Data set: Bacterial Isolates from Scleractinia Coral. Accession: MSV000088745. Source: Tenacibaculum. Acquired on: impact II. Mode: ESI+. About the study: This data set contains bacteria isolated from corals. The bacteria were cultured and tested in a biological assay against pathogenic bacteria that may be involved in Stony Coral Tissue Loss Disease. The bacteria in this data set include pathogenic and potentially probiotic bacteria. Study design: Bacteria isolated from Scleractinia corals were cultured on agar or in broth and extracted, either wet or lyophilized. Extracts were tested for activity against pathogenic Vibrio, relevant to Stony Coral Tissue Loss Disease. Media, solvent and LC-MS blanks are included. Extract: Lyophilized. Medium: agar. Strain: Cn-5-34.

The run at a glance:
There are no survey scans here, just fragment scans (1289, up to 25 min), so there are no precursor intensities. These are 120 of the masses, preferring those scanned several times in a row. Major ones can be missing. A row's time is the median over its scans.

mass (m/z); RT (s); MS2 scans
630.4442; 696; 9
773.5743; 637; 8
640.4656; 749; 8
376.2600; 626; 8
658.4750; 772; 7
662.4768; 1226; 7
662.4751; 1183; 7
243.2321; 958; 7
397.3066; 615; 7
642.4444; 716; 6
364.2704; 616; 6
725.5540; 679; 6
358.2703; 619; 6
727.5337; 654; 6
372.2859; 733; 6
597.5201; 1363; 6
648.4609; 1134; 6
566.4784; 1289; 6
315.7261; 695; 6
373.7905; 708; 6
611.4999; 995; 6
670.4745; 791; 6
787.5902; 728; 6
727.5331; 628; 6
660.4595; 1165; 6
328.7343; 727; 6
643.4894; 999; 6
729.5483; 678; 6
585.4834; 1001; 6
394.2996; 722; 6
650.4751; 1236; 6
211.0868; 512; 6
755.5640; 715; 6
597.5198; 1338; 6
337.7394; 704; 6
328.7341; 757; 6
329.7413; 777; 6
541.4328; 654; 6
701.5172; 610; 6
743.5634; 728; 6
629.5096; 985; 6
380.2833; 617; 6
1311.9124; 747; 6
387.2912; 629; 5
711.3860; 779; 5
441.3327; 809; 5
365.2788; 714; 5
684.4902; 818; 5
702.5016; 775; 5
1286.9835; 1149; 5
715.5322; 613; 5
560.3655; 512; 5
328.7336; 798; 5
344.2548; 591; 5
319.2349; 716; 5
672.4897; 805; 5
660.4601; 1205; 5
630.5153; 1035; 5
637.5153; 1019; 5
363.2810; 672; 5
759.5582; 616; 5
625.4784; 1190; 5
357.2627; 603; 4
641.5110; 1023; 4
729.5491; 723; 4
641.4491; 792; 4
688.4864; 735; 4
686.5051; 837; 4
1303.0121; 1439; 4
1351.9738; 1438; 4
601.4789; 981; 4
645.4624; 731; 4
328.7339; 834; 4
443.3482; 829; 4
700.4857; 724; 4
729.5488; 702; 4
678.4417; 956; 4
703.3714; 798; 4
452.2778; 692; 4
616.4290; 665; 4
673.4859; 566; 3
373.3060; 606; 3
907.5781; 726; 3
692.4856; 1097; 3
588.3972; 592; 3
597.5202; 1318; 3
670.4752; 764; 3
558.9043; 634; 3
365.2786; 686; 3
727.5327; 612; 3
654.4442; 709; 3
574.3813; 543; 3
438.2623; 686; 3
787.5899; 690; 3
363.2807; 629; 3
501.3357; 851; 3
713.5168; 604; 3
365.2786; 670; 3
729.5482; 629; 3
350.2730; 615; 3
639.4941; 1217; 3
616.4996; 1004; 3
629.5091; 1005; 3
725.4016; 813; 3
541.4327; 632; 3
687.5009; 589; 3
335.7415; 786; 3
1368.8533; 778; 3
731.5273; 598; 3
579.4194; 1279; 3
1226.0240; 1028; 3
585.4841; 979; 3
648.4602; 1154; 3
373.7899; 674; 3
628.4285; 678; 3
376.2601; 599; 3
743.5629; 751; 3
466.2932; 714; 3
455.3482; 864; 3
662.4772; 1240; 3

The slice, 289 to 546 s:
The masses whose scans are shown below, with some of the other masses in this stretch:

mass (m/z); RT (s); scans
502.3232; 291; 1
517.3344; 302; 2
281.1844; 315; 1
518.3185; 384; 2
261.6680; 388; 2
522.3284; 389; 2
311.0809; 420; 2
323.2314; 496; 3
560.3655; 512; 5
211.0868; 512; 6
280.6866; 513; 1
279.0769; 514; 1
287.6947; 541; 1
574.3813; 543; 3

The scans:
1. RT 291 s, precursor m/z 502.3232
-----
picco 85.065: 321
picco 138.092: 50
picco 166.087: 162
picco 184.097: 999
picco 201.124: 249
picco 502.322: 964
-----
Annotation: Fragment formulas: 184.097 C9H14NO3+, 85.065 C5H9O+. Likely NCCCCCN(O)C(=O)CCC(=O)NCCCCCN(O)C(=O)CCC(=O)NCCCCC=O (C23H43N5O7, [M+H]+). (p = 0.70).
Chance of each structure for C23H43N5O7 [M+H]+: 70% NCCCCCN(O)C(=O)CCC(=O)NCCCCCN(O)C(=O)CCC(=O)NCCCCC=O | 30% other

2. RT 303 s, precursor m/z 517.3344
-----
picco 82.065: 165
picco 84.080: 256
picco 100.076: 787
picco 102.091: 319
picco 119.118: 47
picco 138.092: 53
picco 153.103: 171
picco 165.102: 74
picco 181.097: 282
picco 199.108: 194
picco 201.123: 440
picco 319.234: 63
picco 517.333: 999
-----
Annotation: Peaks explained: 102.091 C5H12NO+, 100.076 C5H10NO+. Tentatively abloxime / IC202C, NCCCCCN(O)C(=O)CCC(=O)NCCCCCN(O)C(=O)CCC(=O)NCCCCC=NO or a related isomer (C23H44N6O7, [M+H]+). (p = 0.63).
Chance of each structure for C23H44N6O7 [M+H]+: 20% abloxime / IC202C, NCCCCCN(O)C(=O)CCC(=O)NCCCCCN(O)C(=O)CCC(=O)NCCCCC=NO | 80% other

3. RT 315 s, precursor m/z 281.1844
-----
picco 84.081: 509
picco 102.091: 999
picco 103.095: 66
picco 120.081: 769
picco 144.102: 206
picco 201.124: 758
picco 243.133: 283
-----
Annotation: By mass alone: 120.081 C8H10N+, 84.081 C5H10N+. Ranked ion formulas (unconfirmed): C15H25N2O3+ 0.38.

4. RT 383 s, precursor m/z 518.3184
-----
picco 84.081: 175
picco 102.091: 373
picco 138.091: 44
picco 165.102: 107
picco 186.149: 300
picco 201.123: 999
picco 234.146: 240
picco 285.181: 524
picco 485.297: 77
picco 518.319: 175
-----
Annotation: Fragment formulas: 285.181 C14H25N2O4+, 186.149 C10H20NO2+, 102.091 C5H12NO+. Likely formula C23H43N5O8 ([M+H]+, ion C23H44N5O8+). (p = 1.00).
Chance of each structure for C23H43N5O8 [M+H]+: 12% CC(C)CC(=O)N(O)CCCCCNC(=O)CCC(=O)N(O)CCCCCNC(=O)CCC(=O)NO (in silico) | 3% CC(C)C(NC(=O)CCC(=O)N(O)CCCCCNC(=O)CCC(=O)N(O)CCCCCN)C(=O)O (in silico) | 3% NCCCCCN(O)C(=O)CCC(=O)NCCCCCN(O)C(=O)CCC(=O)NCCCCC(=O)O (in silico) | 82% other

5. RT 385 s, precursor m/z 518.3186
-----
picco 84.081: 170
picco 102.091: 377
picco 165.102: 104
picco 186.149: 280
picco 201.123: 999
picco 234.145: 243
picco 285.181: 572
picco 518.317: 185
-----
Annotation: Assigned product ions: 285.181 C14H25N2O4+, 186.149 C10H20NO2+, 102.091 C5H12NO+. Likely formula C23H43N5O8 ([M+H]+, ion C23H44N5O8+). (p = 1.00).
Chance of each structure for C23H43N5O8 [M+H]+: 12% CC(C)CC(=O)N(O)CCCCCNC(=O)CCC(=O)N(O)CCCCCNC(=O)CCC(=O)NO (in silico) | 3% CC(C)C(NC(=O)CCC(=O)N(O)CCCCCNC(=O)CCC(=O)N(O)CCCCCN)C(=O)O (in silico) | 3% NCCCCCN(O)C(=O)CCC(=O)NCCCCCN(O)C(=O)CCC(=O)NCCCCC(=O)O (in silico) | 82% other

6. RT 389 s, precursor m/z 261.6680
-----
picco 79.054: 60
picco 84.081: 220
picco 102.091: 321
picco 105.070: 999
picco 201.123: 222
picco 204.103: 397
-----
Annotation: Unknown.

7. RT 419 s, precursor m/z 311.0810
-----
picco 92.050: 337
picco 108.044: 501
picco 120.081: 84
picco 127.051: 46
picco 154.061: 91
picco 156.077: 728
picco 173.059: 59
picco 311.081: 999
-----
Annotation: Assigned product ions: 156.077 C6H10N3O2+, 154.061 C6H8N3O2+, 127.051 C5H7N2O2+, 108.044 C6H6NO+, 92.050 C6H6N+. Sulfadimethoxine, C12H14N4O4S, [M+H]+, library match (level 2). SMILES COc1cc(NS(=O)(=O)c2ccc(N)cc2)nc(OC)n1. (Benzenoids / Benzene and substituted derivatives)

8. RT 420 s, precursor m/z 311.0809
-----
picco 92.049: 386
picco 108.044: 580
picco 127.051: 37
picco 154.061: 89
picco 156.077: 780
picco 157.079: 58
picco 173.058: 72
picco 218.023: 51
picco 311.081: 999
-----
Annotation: Assigned ions: 156.077 C6H10N3O2+, 154.061 C6H8N3O2+, 108.044 C6H6NO+, 92.049 C6H6N+. [M+H]+, C12H14N4O4S, COc1cc(NS(=O)(=O)c2ccc(N)cc2)nc(OC)n1, Sulfadimethoxine [level 2]

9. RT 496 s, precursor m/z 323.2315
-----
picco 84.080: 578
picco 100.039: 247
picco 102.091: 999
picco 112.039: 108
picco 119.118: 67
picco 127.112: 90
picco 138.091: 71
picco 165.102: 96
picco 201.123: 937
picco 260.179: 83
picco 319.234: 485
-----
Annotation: By mass alone: 127.112 C8H15O+, 119.118 C5H15N2O+, 112.039 C5H6NO2+, 100.039 C4H6NO2+, 84.080 C5H10N+. Ranked ion formulas (unconfirmed): C18H31N2O3+ 0.39.

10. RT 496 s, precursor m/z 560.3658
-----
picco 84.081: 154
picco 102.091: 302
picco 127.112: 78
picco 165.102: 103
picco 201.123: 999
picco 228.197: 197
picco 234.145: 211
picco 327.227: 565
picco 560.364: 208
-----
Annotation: Likely formula C26H49N5O8 ([M+H]+, ion C26H50N5O8+). (p = 1.00). Class: Fatty Acyls.
Chance of each structure for C26H49N5O8 [M+H]+: 9% CCCCCCCC(=O)N(O)CCCCCNC(=O)CCC(=O)N(O)CCCCCNC(=O)CCC(=O)NO (in silico) | 8% CC(C)CCCCC(=O)N(O)CCCCCNC(=O)CCC(=O)N(O)CCCCCNC(=O)CCC(=O)NO (in silico) | 83% other

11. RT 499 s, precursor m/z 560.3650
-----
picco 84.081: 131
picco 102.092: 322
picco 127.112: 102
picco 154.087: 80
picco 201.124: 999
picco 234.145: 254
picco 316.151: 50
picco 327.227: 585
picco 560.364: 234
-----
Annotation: Assigned product ions: 327.227 C17H31N2O4+, 234.145 C9H20N3O4+, 102.092 C5H12NO+. Likely formula C26H49N5O8 ([M+H]+, ion C26H50N5O8+). (p = 0.99). Class: Fatty Acyls.
Chance of each structure for C26H49N5O8 [M+H]+: 9% CCCCCCCC(=O)N(O)CCCCCNC(=O)CCC(=O)N(O)CCCCCNC(=O)CCC(=O)NO (in silico) | 8% CC(C)CCCCC(=O)N(O)CCCCCNC(=O)CCC(=O)N(O)CCCCCNC(=O)CCC(=O)NO (in silico) | 83% other

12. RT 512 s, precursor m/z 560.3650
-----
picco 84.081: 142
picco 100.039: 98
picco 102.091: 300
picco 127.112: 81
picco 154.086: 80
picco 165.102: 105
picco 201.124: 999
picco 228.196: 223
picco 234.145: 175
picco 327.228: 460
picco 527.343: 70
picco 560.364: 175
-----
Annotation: Peaks explained: 327.228 C17H31N2O4+, 234.145 C9H20N3O4+, 228.196 C13H26NO2+, 102.091 C5H12NO+. Likely formula C26H49N5O8 ([M+H]+, ion C26H50N5O8+). (p = 1.00). Class: Fatty Acyls.
Chance of each structure for C26H49N5O8 [M+H]+: 9% CCCCCCCC(=O)N(O)CCCCCNC(=O)CCC(=O)N(O)CCCCCNC(=O)CCC(=O)NO (in silico) | 8% CC(C)CCCCC(=O)N(O)CCCCCNC(=O)CCC(=O)N(O)CCCCCNC(=O)CCC(=O)NO (in silico) | 83% other

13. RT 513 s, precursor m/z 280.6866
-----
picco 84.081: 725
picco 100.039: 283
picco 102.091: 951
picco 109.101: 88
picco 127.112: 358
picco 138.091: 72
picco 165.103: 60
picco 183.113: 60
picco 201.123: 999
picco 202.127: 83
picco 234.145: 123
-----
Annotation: Unknown.

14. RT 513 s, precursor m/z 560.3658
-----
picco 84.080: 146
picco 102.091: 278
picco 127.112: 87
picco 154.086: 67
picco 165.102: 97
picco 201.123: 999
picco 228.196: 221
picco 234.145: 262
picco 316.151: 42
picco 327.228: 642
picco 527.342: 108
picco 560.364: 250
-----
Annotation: Likely formula C26H49N5O8 ([M+H]+, ion C26H50N5O8+). (p = 1.00). Class: Fatty Acyls.
Chance of each structure for C26H49N5O8 [M+H]+: 9% CCCCCCCC(=O)N(O)CCCCCNC(=O)CCC(=O)N(O)CCCCCNC(=O)CCC(=O)NO (in silico) | 8% CC(C)CCCCC(=O)N(O)CCCCCNC(=O)CCC(=O)N(O)CCCCCNC(=O)CCC(=O)NO (in silico) | 83% other

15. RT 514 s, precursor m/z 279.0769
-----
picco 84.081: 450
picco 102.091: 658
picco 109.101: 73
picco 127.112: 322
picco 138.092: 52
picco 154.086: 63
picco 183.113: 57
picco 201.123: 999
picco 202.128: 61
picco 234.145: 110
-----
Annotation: By mass alone: 138.092 C8H12NO+, 109.101 C8H13+, 84.081 C5H10N+.

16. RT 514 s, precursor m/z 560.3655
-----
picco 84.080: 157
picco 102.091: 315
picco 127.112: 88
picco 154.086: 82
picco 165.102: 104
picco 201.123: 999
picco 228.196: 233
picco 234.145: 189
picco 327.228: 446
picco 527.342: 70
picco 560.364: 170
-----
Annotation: Assigned product ions: 327.228 C17H31N2O4+, 228.196 C13H26NO2+, 102.091 C5H12NO+. Likely formula C26H49N5O8 ([M+H]+, ion C26H50N5O8+). (p = 1.00). Class: Fatty Acyls.
Chance of each structure for C26H49N5O8 [M+H]+: 9% CCCCCCCC(=O)N(O)CCCCCNC(=O)CCC(=O)N(O)CCCCCNC(=O)CCC(=O)NO (in silico) | 8% CC(C)CCCCC(=O)N(O)CCCCCNC(=O)CCC(=O)N(O)CCCCCNC(=O)CCC(=O)NO (in silico) | 83% other

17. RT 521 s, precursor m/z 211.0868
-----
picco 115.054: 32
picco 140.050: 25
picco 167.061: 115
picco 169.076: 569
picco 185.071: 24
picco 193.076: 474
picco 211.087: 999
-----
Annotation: Fragments: 193.076 C13H9N2+, 169.076 C11H9N2+, 167.061 C11H7N2+, 115.054 C9H7+. Best structure, with high confidence: 1-acetyl beta carboline, CC(=O)c1nccc2c1[nH]c1ccccc12 (C13H10N2O, [M+H]+). (p = 0.92). Class: Harmala alkaloids.
Chance of each structure for C13H10N2O [M+H]+: 92% 1-acetyl beta carboline, CC(=O)c1nccc2c1[nH]c1ccccc12 | 8% other

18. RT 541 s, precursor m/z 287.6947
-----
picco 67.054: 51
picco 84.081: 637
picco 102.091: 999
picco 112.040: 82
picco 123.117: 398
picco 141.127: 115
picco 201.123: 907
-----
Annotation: By mass alone: 84.081 C5H10N+, 67.054 C5H7+.

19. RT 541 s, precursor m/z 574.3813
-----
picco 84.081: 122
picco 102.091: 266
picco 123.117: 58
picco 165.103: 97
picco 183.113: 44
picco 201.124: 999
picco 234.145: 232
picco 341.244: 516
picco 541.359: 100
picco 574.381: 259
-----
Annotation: Fragment formulas: 341.244 C18H33N2O4+, 102.091 C5H12NO+. Likely formula C27H51N5O8 ([M+H]+, ion C27H52N5O8+). (p = 0.99).
Chance of each structure for C27H51N5O8 [M+H]+: 9% CCC(C)CCCCC(=O)N(O)CCCCCNC(=O)CCC(=O)N(O)CCCCCNC(=O)CCC(=O)NO (in silico) | 6% CC(C)CCCCCC(=O)N(O)CCCCCNC(=O)CCC(=O)N(O)CCCCCNC(=O)CCC(=O)NO (in silico) | 85% other

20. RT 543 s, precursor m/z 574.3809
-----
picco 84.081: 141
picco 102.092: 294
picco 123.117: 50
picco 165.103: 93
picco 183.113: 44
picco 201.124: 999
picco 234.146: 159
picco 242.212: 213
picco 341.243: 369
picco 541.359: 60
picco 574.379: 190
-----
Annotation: Fragment formulas: 341.243 C18H33N2O4+, 242.212 C14H28NO2+, 183.113 C9H15N2O2+, 123.117 C9H15+, 102.092 C5H12NO+, 84.081 C5H10N+. Likely formula C27H51N5O8 ([M+H]+, ion C27H52N5O8+). (p = 0.99). Class: Fatty Acyls.
Chance of each structure for C27H51N5O8 [M+H]+: 9% CCC(C)CCCCC(=O)N(O)CCCCCNC(=O)CCC(=O)N(O)CCCCCNC(=O)CCC(=O)NO (in silico) | 6% CC(C)CCCCCC(=O)N(O)CCCCCNC(=O)CCC(=O)N(O)CCCCCNC(=O)CCC(=O)NO (in silico) | 85% other

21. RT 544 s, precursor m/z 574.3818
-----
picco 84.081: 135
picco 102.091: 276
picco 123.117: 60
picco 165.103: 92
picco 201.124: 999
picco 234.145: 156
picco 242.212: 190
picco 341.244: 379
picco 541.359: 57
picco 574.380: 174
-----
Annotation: Assigned ions: 341.244 C18H33N2O4+, 242.212 C14H28NO2+, 234.145 C9H20N3O4+, 123.117 C9H15+, 102.091 C5H12NO+, 84.081 C5H10N+. Likely formula C27H51N5O8 ([M+H]+, ion C27H52N5O8+). (p = 0.99). Class: Fatty Acyls.
Chance of each structure for C27H51N5O8 [M+H]+: 9% CCC(C)CCCCC(=O)N(O)CCCCCNC(=O)CCC(=O)N(O)CCCCCNC(=O)CCC(=O)NO (in silico) | 6% CC(C)CCCCCC(=O)N(O)CCCCCNC(=O)CCC(=O)N(O)CCCCCNC(=O)CCC(=O)NO (in silico) | 85% other

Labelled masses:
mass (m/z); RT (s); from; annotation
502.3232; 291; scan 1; likely NCCCCCN(O)C(=O)CCC(=O)NCCCCCN(O)C(=O)CCC(=O)NCCCCC=O, C23H43N5O7 [M+H]+
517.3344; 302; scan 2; tentatively abloxime / IC202C or an isomer, C23H44N6O7 [M+H]+
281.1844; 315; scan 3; unassigned
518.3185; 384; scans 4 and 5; probably C23H43N5O8 [M+H]+
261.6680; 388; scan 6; unassigned
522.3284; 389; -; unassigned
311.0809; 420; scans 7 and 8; putatively Sulfadimethoxine, C12H14N4O4S [M+H]+, often an added standard
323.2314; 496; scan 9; unassigned
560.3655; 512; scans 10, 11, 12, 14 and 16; probably C26H49N5O8 [M+H]+
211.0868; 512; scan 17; 1-acetyl beta carboline, C13H10N2O [M+H]+
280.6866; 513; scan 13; unassigned
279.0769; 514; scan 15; unassigned
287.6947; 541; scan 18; unassigned
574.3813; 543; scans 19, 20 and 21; probably C27H51N5O8 [M+H]+